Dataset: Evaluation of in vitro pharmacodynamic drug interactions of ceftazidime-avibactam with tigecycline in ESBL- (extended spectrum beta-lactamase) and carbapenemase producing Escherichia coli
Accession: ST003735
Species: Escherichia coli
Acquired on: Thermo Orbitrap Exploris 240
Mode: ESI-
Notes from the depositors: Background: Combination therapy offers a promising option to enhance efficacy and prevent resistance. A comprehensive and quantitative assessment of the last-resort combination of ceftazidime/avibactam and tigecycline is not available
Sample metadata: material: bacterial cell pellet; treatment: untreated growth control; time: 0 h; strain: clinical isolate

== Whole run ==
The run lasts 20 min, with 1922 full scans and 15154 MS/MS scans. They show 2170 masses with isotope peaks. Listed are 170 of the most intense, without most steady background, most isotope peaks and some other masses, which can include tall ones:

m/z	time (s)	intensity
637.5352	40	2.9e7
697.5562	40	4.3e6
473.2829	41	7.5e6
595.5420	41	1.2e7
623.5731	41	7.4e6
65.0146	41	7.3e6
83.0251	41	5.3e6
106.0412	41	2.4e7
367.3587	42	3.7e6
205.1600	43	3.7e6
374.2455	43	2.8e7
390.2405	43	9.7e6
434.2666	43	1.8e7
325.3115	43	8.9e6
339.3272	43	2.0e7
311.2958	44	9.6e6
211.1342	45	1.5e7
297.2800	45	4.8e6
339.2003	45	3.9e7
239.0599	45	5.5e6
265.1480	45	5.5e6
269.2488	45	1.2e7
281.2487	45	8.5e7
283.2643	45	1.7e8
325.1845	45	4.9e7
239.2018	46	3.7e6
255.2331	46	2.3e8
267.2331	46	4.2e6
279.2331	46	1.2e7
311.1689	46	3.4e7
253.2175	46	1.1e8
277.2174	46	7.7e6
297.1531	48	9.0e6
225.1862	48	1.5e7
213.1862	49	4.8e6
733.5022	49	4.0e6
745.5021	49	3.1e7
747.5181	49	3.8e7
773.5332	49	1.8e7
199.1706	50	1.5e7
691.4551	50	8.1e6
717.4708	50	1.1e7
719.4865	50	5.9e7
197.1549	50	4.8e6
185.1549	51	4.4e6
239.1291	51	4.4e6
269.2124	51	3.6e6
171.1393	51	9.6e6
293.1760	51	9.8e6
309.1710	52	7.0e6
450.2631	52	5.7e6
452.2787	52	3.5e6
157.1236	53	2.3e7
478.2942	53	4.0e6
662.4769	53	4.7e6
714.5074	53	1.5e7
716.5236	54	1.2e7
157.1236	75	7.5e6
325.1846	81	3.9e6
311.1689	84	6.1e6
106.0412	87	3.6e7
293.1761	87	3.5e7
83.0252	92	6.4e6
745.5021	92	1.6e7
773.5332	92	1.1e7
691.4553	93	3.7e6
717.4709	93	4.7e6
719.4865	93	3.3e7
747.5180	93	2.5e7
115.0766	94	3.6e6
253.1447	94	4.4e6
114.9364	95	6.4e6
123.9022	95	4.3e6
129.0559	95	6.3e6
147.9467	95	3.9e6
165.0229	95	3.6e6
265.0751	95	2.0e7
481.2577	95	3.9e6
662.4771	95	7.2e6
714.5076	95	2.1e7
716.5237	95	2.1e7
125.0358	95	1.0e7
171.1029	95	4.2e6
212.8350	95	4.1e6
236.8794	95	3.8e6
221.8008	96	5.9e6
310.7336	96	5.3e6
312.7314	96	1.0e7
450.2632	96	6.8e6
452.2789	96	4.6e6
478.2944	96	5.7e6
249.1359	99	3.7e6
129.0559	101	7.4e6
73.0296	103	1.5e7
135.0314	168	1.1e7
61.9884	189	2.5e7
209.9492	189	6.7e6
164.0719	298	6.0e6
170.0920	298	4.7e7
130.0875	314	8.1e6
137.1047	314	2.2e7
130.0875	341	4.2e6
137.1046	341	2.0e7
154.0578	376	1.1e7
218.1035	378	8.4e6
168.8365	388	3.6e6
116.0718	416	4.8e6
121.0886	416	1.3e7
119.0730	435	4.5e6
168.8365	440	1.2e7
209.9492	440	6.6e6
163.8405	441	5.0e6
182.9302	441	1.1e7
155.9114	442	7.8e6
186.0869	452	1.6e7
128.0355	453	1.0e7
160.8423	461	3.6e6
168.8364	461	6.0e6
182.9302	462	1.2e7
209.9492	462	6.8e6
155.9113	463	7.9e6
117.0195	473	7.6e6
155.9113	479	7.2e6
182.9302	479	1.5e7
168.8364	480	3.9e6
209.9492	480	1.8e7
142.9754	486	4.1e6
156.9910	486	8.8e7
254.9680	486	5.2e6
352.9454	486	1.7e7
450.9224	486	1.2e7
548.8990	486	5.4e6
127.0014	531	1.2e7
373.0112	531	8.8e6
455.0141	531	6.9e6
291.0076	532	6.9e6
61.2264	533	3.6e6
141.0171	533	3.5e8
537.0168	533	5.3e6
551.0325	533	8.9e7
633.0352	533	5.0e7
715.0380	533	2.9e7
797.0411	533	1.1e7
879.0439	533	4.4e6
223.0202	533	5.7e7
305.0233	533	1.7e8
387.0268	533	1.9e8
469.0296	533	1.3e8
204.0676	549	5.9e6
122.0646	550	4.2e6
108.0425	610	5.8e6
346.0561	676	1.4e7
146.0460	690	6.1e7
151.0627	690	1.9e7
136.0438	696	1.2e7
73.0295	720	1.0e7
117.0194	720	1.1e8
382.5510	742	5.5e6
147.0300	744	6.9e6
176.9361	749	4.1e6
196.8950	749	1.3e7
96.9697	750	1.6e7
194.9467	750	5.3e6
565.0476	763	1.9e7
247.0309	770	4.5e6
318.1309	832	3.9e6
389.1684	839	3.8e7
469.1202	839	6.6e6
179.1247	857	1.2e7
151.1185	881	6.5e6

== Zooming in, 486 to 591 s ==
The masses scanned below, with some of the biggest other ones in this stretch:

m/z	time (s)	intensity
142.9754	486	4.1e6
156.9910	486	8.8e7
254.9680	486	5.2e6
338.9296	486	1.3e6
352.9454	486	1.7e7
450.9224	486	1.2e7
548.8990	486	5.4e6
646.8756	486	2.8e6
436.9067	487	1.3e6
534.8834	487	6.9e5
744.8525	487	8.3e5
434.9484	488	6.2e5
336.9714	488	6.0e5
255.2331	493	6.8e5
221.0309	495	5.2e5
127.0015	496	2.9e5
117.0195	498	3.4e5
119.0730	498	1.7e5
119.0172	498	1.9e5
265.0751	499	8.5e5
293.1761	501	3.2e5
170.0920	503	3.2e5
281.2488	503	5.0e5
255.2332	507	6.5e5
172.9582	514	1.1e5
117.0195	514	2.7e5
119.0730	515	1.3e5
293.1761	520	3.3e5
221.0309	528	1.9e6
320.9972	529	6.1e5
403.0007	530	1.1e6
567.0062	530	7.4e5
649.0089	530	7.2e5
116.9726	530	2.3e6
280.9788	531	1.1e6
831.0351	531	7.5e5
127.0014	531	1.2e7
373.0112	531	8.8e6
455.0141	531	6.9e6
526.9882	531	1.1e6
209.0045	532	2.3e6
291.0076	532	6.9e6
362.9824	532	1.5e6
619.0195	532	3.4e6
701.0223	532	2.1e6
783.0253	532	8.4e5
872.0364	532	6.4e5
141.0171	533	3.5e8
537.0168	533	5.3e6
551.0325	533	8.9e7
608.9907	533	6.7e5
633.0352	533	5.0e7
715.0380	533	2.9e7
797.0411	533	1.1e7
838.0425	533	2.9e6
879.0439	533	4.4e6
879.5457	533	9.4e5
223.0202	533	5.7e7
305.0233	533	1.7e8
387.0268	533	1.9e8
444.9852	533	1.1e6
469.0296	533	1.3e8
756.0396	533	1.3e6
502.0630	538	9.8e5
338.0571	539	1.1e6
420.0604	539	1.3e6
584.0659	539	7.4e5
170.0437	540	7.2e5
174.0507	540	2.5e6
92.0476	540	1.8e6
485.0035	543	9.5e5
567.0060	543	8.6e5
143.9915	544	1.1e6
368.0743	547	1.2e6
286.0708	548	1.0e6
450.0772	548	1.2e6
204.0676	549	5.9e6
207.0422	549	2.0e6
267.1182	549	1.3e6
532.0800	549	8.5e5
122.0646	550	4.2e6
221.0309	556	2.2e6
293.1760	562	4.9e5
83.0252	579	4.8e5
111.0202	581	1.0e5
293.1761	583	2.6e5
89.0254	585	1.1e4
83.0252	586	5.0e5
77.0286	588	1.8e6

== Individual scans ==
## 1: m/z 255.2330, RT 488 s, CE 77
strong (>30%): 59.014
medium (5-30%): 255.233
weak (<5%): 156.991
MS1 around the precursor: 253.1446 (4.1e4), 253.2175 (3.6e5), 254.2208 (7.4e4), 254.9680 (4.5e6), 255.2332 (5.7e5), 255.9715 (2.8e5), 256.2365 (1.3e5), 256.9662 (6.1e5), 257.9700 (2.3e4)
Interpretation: C16H31O2-; most likely C16H32O2 as [M-H]-. No structure assigned. Estimated probability 0.94. Likely class: Fatty Acyls.
Peak assignments:
  59.014 C2H3O2-
  255.233 C16H31O2- (precursor)

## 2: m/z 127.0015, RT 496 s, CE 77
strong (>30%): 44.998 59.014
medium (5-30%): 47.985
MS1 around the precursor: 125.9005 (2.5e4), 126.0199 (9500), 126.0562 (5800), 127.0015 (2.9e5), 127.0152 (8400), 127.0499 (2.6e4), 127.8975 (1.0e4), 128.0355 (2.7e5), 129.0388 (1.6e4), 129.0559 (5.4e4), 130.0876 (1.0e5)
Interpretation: Reads as salt cluster ion (C3H4O4Na-). This scan alone may not settle the call. Estimated probability 0.95.

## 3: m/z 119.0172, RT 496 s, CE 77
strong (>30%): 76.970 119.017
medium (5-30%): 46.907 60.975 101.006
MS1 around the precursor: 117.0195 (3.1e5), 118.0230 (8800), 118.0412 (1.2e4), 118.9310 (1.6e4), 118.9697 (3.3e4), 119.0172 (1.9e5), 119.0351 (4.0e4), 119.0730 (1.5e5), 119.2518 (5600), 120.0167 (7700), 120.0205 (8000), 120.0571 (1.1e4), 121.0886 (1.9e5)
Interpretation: Ion formula probably C4H7O2S-. Estimated probability 0.51. Likely class: Sulfonyls. The spectrum may be mixed.
Peak assignments:
  60.975 CHOS-
  76.970 CHO2S-
  101.006 C4H5OS-
  119.017 C4H7O2S- (precursor)

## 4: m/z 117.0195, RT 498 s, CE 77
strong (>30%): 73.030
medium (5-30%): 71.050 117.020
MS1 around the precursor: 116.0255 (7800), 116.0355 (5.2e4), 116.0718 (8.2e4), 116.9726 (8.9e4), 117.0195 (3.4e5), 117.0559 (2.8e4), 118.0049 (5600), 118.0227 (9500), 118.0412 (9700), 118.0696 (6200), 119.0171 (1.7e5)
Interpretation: Likely Succinic acid, O=C(O)CCC(=O)O (C4H6O4, [M-H]-). Estimated probability 0.77.
Peak assignments:
  73.030 C3H5O2-
  117.020 C4H5O4- (precursor)
Candidates for C4H6O4 [M-H]-, with the chance of each:
  0.77 Succinic acid, O=C(O)CCC(=O)O
  0.23 none of these

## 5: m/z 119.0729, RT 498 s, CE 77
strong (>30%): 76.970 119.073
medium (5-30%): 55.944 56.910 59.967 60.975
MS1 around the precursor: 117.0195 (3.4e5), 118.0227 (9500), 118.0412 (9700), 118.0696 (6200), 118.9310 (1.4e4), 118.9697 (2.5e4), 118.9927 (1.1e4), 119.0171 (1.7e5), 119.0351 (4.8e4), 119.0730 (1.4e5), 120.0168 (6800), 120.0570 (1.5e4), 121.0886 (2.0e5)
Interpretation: Likely inorganic or metal-containing ion. Estimated probability 0.80. The spectrum may be mixed.

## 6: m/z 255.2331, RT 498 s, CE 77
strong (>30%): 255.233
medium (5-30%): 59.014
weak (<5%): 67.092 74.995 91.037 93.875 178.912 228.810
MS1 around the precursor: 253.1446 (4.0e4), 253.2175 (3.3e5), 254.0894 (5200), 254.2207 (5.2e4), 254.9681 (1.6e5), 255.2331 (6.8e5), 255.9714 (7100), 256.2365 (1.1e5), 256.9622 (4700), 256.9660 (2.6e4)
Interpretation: C16H31O2-; most likely C16H32O2 as [M-H]-. No structure assigned.

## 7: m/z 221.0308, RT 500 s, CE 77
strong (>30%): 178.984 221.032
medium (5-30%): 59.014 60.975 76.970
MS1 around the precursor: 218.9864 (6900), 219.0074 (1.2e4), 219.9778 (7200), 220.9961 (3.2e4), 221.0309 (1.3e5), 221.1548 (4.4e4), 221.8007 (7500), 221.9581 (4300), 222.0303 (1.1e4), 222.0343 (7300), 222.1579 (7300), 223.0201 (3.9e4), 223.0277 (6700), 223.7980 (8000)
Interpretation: Likely inorganic or metal-containing ion. Estimated probability 0.80.

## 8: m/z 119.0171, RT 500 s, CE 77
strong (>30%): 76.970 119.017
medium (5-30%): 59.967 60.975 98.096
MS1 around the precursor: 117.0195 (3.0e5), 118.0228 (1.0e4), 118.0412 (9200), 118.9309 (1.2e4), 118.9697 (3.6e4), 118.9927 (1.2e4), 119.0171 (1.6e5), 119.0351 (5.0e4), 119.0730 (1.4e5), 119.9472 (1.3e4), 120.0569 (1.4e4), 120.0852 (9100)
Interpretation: Ion formula probably C4H7O2S-. Estimated probability 0.51. Likely class: Sulfonyls. The spectrum may be mixed.
Peak assignments:
  60.975 CHOS-
  76.970 CHO2S-
  119.017 C4H7O2S- (precursor)

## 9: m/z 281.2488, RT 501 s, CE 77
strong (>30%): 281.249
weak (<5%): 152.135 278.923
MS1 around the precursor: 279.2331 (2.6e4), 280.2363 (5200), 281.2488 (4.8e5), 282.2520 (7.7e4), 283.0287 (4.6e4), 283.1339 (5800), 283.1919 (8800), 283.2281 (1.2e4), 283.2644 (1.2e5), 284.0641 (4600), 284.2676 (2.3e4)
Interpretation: Composition C18H33O2-; not identified further. This scan alone may not settle the call.

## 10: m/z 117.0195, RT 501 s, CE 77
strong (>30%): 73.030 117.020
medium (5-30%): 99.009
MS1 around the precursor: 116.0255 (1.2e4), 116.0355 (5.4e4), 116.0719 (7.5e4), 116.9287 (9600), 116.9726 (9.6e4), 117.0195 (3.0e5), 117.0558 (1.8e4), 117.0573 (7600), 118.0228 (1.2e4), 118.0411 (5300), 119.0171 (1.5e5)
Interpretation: Tentatively Succinic acid, O=C(O)CCC(=O)O (C4H6O4, [M-H]-). Estimated probability 0.50.
Peak assignments:
  73.030 C3H5O2-
  99.009 C4H3O3-
  117.020 C4H5O4- (precursor)
Candidates for C4H6O4 [M-H]-, with the chance of each:
  0.50 Succinic acid, O=C(O)CCC(=O)O
  0.50 none of these

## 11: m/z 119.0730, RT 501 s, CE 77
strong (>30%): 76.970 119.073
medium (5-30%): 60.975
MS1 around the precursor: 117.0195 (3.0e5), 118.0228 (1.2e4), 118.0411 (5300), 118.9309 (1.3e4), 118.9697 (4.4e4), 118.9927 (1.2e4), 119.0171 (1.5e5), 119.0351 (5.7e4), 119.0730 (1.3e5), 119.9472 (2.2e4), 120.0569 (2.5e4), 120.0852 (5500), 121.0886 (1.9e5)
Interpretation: Likely inorganic or metal-containing ion. Estimated probability 0.80. The spectrum may be mixed.

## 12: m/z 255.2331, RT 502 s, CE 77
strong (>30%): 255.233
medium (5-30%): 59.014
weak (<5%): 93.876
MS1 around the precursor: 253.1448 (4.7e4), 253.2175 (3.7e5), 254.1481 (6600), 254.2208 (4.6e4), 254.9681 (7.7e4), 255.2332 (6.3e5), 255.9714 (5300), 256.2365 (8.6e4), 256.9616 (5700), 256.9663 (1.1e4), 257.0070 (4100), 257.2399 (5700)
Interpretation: Composition C16H31O2-; not identified further. This scan alone may not settle the call. Estimated probability 0.94.
Peak assignments:
  59.014 C2H3O2-
  255.233 C16H31O2- (precursor)
Candidates for C16H32O2 [M-H]-, with the chance of each:
  0.23 Tetradecyl acetate, CCCCCCCCCCCCCCOC(C)=O
  0.04 tetradecan-2-yl acetate, CCCCCCCCCCCCC(C)OC(C)=O
  0.03 tetradecan-7-yl acetate, CCCCCCCC(CCCCCC)OC(C)=O
  0.03 tetradecan-6-yl acetate, CCCCCCCCC(CCCCC)OC(C)=O
  0.67 none of these

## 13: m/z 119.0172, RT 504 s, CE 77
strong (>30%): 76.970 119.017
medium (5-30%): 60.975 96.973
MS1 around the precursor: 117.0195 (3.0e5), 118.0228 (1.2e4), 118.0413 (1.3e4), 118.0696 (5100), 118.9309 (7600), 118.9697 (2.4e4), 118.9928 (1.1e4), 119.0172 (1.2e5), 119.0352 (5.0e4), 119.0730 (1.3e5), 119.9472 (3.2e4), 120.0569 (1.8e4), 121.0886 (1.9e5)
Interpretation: Ion formula probably C4H7O2S-. Estimated probability 0.50. The spectrum may be mixed.
Peak assignments:
  60.975 CHOS-
  76.970 CHO2S-
  119.017 C4H7O2S- (precursor)
Candidates for C4H8O2S [M-H]-, with the chance of each:
  0.11 Allyl methyl sulfone, C=CCS(C)(=O)=O
  0.89 none of these

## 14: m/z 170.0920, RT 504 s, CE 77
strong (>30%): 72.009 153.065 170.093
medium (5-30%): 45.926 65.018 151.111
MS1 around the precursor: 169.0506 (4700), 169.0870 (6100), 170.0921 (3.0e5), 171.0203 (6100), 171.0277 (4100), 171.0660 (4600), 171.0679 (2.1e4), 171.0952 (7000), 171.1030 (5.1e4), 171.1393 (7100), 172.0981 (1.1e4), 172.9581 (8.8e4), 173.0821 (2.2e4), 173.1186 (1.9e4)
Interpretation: Losses from the precursor: NH3 to 153.065. Formula: undetermined. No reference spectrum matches.

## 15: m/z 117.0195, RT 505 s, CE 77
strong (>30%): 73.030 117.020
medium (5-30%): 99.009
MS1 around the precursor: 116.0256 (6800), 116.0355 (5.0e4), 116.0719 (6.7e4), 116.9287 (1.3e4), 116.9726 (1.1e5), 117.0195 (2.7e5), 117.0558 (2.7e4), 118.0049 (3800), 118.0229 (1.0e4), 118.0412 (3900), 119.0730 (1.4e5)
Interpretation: Tentatively Succinic acid, O=C(O)CCC(=O)O (C4H6O4, [M-H]-). Estimated probability 0.50.
Peak assignments:
  73.030 C3H5O2-
  99.009 C4H3O3-
  117.020 C4H5O4- (precursor)
Candidates for C4H6O4 [M-H]-, with the chance of each:
  0.50 Succinic acid, O=C(O)CCC(=O)O
  0.50 none of these

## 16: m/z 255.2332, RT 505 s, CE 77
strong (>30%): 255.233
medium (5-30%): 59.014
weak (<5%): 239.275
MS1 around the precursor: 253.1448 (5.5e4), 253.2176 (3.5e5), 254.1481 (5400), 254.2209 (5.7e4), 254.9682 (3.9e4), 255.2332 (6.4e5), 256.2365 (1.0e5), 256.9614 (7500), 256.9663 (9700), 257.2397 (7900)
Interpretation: Composition C16H31O2-; not identified further. This scan alone may not settle the call. Estimated probability 0.97.
Peak assignments:
  59.014 C2H3O2-
  255.233 C16H31O2- (precursor)
Candidates for C16H32O2 [M-H]-, with the chance of each:
  0.26 Tetradecyl acetate, CCCCCCCCCCCCCCOC(C)=O
  0.04 tetradecan-2-yl acetate, CCCCCCCCCCCCC(C)OC(C)=O
  0.03 tetradecan-7-yl acetate, CCCCCCCC(CCCCCC)OC(C)=O
  0.03 tetradecan-6-yl acetate, CCCCCCCCC(CCCCC)OC(C)=O
  0.64 none of these

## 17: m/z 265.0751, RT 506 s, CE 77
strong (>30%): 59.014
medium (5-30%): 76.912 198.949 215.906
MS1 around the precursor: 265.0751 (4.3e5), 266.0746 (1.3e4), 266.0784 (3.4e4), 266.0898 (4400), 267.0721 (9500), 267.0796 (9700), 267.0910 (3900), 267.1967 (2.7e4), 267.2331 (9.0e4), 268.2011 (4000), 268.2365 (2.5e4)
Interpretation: Ion formula probably C10H17O6S-. This scan alone may not settle the call. Estimated probability 0.76.
Peak assignments:
  59.014 C2H3O2-

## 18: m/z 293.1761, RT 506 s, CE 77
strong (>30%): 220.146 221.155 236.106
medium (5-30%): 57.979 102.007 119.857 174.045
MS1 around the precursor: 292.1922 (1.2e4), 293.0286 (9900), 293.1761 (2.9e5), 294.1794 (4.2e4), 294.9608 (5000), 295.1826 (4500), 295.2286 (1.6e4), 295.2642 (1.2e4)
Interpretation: Formula candidates: C17H25O4-, score 0.85. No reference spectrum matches.

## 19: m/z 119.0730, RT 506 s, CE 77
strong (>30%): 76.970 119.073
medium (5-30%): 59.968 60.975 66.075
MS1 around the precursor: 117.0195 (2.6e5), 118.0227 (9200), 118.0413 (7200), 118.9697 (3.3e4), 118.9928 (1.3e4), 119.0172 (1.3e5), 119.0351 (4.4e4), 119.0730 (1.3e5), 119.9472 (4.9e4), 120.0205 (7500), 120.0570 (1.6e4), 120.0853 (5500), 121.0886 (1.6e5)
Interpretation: Likely inorganic or metal-containing ion. Estimated probability 0.80. The spectrum may be mixed.

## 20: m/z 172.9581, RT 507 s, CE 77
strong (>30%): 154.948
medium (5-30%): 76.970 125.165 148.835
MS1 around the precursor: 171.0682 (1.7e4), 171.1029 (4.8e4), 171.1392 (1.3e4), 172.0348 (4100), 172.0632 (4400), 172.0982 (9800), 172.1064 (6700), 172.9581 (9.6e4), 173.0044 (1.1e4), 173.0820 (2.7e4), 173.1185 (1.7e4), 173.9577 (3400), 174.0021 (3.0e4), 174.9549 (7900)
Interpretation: Likely inorganic or metal-containing ion. Estimated probability 0.65.

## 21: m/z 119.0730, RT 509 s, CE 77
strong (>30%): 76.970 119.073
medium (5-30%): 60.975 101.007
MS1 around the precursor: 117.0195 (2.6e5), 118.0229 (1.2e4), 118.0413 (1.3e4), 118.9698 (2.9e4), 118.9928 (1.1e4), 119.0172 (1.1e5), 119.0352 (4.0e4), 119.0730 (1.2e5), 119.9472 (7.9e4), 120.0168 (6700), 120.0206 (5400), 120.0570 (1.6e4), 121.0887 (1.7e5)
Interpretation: Likely inorganic or metal-containing ion. Estimated probability 0.80. The spectrum may be mixed.

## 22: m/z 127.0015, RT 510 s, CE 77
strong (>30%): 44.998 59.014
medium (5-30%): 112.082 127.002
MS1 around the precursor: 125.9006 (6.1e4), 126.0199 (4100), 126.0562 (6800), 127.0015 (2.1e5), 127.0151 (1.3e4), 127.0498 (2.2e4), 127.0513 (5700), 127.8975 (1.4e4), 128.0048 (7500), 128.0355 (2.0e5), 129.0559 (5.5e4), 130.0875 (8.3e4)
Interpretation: Reads as salt cluster ion (C3H4O4Na-). This scan alone may not settle the call. Estimated probability 0.95.

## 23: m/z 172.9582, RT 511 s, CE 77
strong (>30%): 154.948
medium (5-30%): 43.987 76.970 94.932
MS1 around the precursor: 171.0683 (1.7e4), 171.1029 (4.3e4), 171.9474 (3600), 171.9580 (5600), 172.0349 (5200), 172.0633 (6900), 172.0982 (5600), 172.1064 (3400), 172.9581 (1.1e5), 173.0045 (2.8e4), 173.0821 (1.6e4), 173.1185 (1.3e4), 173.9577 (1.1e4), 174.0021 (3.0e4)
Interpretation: Likely inorganic or metal-containing ion. Estimated probability 0.65.

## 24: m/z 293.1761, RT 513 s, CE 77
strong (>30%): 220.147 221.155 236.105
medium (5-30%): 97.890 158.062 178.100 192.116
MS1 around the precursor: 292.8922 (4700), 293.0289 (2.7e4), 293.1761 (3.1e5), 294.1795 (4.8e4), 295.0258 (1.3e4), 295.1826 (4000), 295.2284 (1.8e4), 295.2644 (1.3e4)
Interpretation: The ion is best explained as C17H25O4-.
Peak assignments:
  192.116 C12H16O2-•
  220.147 C14H20O2-•
  221.155 C14H21O2-
  236.105 C13H16O4-•

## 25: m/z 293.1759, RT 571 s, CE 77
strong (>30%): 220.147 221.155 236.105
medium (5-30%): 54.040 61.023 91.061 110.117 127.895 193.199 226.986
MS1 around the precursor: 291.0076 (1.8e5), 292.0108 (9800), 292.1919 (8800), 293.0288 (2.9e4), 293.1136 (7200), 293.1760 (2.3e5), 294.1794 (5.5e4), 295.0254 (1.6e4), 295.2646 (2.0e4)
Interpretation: C17H25O4-; most likely C17H26O4 as [M-H]-. No structure assigned. Estimated probability 0.93.
Peak assignments:
  220.147 C14H20O2-•
  221.155 C14H21O2-
  236.105 C13H16O4-•
Candidates for C17H26O4 [M-H]-, with the chance of each:
  0.11 CC(C)(C)C1=CC(O)(CCC(=O)O)C=C(C(C)(C)C)C1=O
  0.08 (3,5-ditert-butyl-4-hydroxyphenyl) 3-hydroxypropanoate, CC(C)(C)c1cc(OC(=O)CCO)cc(C(C)(C)C)c1O
  0.81 none of these

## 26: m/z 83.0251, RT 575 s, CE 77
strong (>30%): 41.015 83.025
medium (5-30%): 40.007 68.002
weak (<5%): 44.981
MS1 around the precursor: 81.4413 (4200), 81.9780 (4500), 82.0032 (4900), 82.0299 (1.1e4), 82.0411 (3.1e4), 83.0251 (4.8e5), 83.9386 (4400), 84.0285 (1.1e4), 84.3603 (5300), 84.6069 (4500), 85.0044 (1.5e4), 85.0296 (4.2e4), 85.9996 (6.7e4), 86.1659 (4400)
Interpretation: C3H3N2O-; most likely C3H4N2O as [M-H]-. No structure assigned. Estimated probability 0.99.
Peak assignments:
  68.002 C2N2O-•
  83.025 C3H3N2O- (precursor)
Candidates for C3H4N2O [M-H]-, with the chance of each:
  0.43 N-cyanoacetamide, CC(=O)NC#N
  0.57 none of these

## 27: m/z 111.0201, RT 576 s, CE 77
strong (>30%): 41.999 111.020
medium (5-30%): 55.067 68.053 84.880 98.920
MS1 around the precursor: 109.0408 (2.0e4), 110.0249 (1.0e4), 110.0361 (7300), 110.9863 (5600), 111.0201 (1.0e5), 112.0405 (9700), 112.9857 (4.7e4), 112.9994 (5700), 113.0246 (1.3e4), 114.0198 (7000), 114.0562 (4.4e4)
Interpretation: Composition C4H3N2O2-; not identified further. Estimated probability 1.00.
Peak assignments:
  41.999 CNO-
  111.020 C4H3N2O2- (precursor)

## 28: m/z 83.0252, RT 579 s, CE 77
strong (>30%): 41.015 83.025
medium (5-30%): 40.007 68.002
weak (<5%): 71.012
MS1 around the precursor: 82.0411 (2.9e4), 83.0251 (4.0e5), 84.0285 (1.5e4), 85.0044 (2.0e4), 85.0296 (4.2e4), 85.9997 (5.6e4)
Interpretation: C3H3N2O-; most likely C3H4N2O as [M-H]-. No structure assigned. Estimated probability 0.99.
Peak assignments:
  68.002 C2N2O-•
  83.025 C3H3N2O- (precursor)
Candidates for C3H4N2O [M-H]-, with the chance of each:
  0.43 N-cyanoacetamide, CC(=O)NC#N
  0.57 none of these

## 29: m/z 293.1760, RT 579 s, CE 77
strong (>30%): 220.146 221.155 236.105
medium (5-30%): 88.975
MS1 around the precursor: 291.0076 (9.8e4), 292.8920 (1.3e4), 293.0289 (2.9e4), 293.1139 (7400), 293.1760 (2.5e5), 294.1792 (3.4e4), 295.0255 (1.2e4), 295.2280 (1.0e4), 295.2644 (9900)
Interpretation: C17H25O4-; most likely C17H26O4 as [M-H]-. No structure assigned. Estimated probability 0.97.
Peak assignments:
  220.146 C14H20O2-•
  221.155 C14H21O2-
  236.105 C13H16O4-•
Candidates for C17H26O4 [M-H]-, with the chance of each:
  0.36 CC(C)(C)C1=CC(O)(CCC(=O)O)C=C(C(C)(C)C)C1=O
  0.04 CCOC(=O)C1=CC(O)(C(C)(C)C)C(=O)C(C(C)(C)C)=C1
  0.04 (3,5-ditert-butyl-4-hydroxyphenyl) 3-hydroxypropanoate, CC(C)(C)c1cc(OC(=O)CCO)cc(C(C)(C)C)c1O
  0.56 none of these

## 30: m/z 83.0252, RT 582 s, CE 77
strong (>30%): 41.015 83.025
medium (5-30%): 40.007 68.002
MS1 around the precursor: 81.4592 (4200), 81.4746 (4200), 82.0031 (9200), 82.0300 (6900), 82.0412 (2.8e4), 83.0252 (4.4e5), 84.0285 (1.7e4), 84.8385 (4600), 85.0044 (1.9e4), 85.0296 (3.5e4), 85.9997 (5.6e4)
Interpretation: C3H3N2O-; most likely C3H4N2O as [M-H]-. No structure assigned. Estimated probability 0.99.
Peak assignments:
  68.002 C2N2O-•
  83.025 C3H3N2O- (precursor)
Candidates for C3H4N2O [M-H]-, with the chance of each:
  0.43 N-cyanoacetamide, CC(=O)NC#N
  0.57 none of these

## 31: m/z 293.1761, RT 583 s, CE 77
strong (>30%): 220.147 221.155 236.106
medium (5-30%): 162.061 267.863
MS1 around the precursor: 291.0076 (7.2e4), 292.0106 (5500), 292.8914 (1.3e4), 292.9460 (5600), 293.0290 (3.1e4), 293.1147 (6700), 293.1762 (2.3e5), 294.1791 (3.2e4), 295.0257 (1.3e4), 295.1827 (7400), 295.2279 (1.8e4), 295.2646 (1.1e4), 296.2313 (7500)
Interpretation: Composition C17H25O4-; not identified further. Estimated probability 1.00. Likely class: Prenol lipids.
Peak assignments:
  220.147 C14H20O2-•
  221.155 C14H21O2-
  236.106 C13H16O4-•
Candidates for C17H26O4 [M-H]-, with the chance of each:
  0.28 Embelin, CCCCCCCC=CCCc1c(O)c(O)cc(O)c1O
  0.72 none of these

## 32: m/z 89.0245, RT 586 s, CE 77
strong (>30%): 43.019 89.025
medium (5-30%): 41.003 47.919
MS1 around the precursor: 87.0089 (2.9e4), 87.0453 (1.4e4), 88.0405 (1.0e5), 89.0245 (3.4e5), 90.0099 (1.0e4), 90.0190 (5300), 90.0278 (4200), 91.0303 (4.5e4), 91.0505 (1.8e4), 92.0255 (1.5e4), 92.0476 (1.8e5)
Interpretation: Composition C3H5O3-; not identified further. Estimated probability 1.00. Likely class: Hydroxy acids and derivatives.
Peak assignments:
  41.003 C2HO-
  43.019 C2H3O-
  89.025 C3H5O3- (precursor)

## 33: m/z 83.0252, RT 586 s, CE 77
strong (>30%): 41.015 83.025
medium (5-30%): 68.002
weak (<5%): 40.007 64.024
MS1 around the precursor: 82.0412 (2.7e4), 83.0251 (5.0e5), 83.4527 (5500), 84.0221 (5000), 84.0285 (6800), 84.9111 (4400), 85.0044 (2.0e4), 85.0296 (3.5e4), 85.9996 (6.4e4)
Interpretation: C3H3N2O-; most likely C3H4N2O as [M-H]-. No structure assigned. Estimated probability 0.99.
Peak assignments:
  68.002 C2N2O-•
  83.025 C3H3N2O- (precursor)
Candidates for C3H4N2O [M-H]-, with the chance of each:
  0.43 N-cyanoacetamide, CC(=O)NC#N
  0.57 none of these

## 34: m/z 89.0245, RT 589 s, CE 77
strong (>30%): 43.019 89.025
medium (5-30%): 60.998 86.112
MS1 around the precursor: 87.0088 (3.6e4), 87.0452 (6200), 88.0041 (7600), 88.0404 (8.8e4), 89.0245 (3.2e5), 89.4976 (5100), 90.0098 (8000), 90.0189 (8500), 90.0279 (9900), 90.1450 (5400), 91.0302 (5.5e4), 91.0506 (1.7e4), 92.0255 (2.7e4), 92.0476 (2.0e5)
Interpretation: Composition C3H5O3-; not identified further. Estimated probability 1.00.
Peak assignments:
  43.019 C2H3O-
  89.025 C3H5O3- (precursor)

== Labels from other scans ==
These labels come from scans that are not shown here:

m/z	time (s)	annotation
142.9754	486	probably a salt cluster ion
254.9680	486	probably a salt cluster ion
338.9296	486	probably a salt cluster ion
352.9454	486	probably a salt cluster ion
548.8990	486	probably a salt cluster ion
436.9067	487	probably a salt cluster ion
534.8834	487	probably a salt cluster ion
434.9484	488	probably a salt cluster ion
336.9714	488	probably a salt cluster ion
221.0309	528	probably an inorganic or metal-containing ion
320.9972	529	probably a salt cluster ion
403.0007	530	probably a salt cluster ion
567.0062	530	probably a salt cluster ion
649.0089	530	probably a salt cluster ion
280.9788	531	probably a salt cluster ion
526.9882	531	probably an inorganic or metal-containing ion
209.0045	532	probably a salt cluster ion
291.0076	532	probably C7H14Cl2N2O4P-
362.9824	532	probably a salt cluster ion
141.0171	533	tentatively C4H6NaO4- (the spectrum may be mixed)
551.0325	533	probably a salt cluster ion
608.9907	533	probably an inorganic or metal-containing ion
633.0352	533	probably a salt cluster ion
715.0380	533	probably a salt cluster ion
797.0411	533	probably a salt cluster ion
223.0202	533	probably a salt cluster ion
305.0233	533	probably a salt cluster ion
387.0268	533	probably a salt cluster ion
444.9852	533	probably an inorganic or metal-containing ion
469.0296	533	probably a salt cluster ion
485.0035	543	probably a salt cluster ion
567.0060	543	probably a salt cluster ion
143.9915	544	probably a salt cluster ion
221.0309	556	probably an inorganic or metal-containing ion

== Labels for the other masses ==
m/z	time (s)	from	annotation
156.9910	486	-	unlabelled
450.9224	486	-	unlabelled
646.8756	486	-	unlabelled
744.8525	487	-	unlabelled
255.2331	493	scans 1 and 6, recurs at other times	probably C16H32O2 [M-H]- (perhaps background, or a peak's tail)
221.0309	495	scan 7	probably an inorganic or metal-containing ion
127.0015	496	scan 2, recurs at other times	probably a salt cluster ion (perhaps background, or a peak's tail)
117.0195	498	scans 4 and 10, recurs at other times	likely Succinic acid, C4H6O4 [M-H]- (perhaps background, or a peak's tail)
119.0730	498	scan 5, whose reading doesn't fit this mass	unlabelled
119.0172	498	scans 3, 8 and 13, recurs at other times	tentatively C4H7O2S- (the spectrum may be mixed) (perhaps background, or a peak's tail)
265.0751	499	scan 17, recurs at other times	tentatively C10H17O6S- (perhaps background, or a peak's tail)
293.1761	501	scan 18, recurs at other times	unlabelled (perhaps background, or a peak's tail)
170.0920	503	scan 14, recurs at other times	unlabelled (perhaps background, or a peak's tail)
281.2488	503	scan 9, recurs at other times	probably C18H33O2- (perhaps background, or a peak's tail)
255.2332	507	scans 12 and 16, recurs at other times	probably C16H31O2- (perhaps background, or a peak's tail)
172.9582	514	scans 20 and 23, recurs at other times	probably an inorganic or metal-containing ion (perhaps background, or a peak's tail)
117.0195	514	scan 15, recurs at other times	tentatively Succinic acid, C4H6O4 [M-H]- (perhaps background, or a peak's tail)
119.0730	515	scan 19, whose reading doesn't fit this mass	unlabelled
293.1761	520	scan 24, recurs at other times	C17H25O4- (perhaps background, or a peak's tail)
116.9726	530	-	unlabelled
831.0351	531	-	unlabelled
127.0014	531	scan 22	probably a salt cluster ion
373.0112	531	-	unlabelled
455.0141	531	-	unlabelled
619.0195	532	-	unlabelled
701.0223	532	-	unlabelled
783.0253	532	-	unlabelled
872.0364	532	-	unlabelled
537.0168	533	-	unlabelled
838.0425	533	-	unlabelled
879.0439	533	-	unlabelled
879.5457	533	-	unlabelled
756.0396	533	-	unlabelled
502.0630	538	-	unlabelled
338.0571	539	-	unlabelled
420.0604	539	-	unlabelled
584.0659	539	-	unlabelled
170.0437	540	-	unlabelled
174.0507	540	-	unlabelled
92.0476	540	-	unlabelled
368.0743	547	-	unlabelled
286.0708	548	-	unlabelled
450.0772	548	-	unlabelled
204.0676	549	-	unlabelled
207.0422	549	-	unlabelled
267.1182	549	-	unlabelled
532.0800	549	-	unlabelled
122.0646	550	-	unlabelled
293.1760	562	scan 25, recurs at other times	probably C17H26O4 [M-H]- (perhaps background, or a peak's tail)
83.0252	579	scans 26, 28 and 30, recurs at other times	probably C3H4N2O [M-H]- (perhaps background, or a peak's tail)
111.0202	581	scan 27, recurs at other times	C4H3N2O2- (perhaps background, or a peak's tail)
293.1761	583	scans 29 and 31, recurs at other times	probably C17H26O4 [M-H]- (perhaps background, or a peak's tail)
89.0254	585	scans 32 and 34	C3H5O3-
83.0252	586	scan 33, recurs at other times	probably C3H4N2O [M-H]- (perhaps background, or a peak's tail)
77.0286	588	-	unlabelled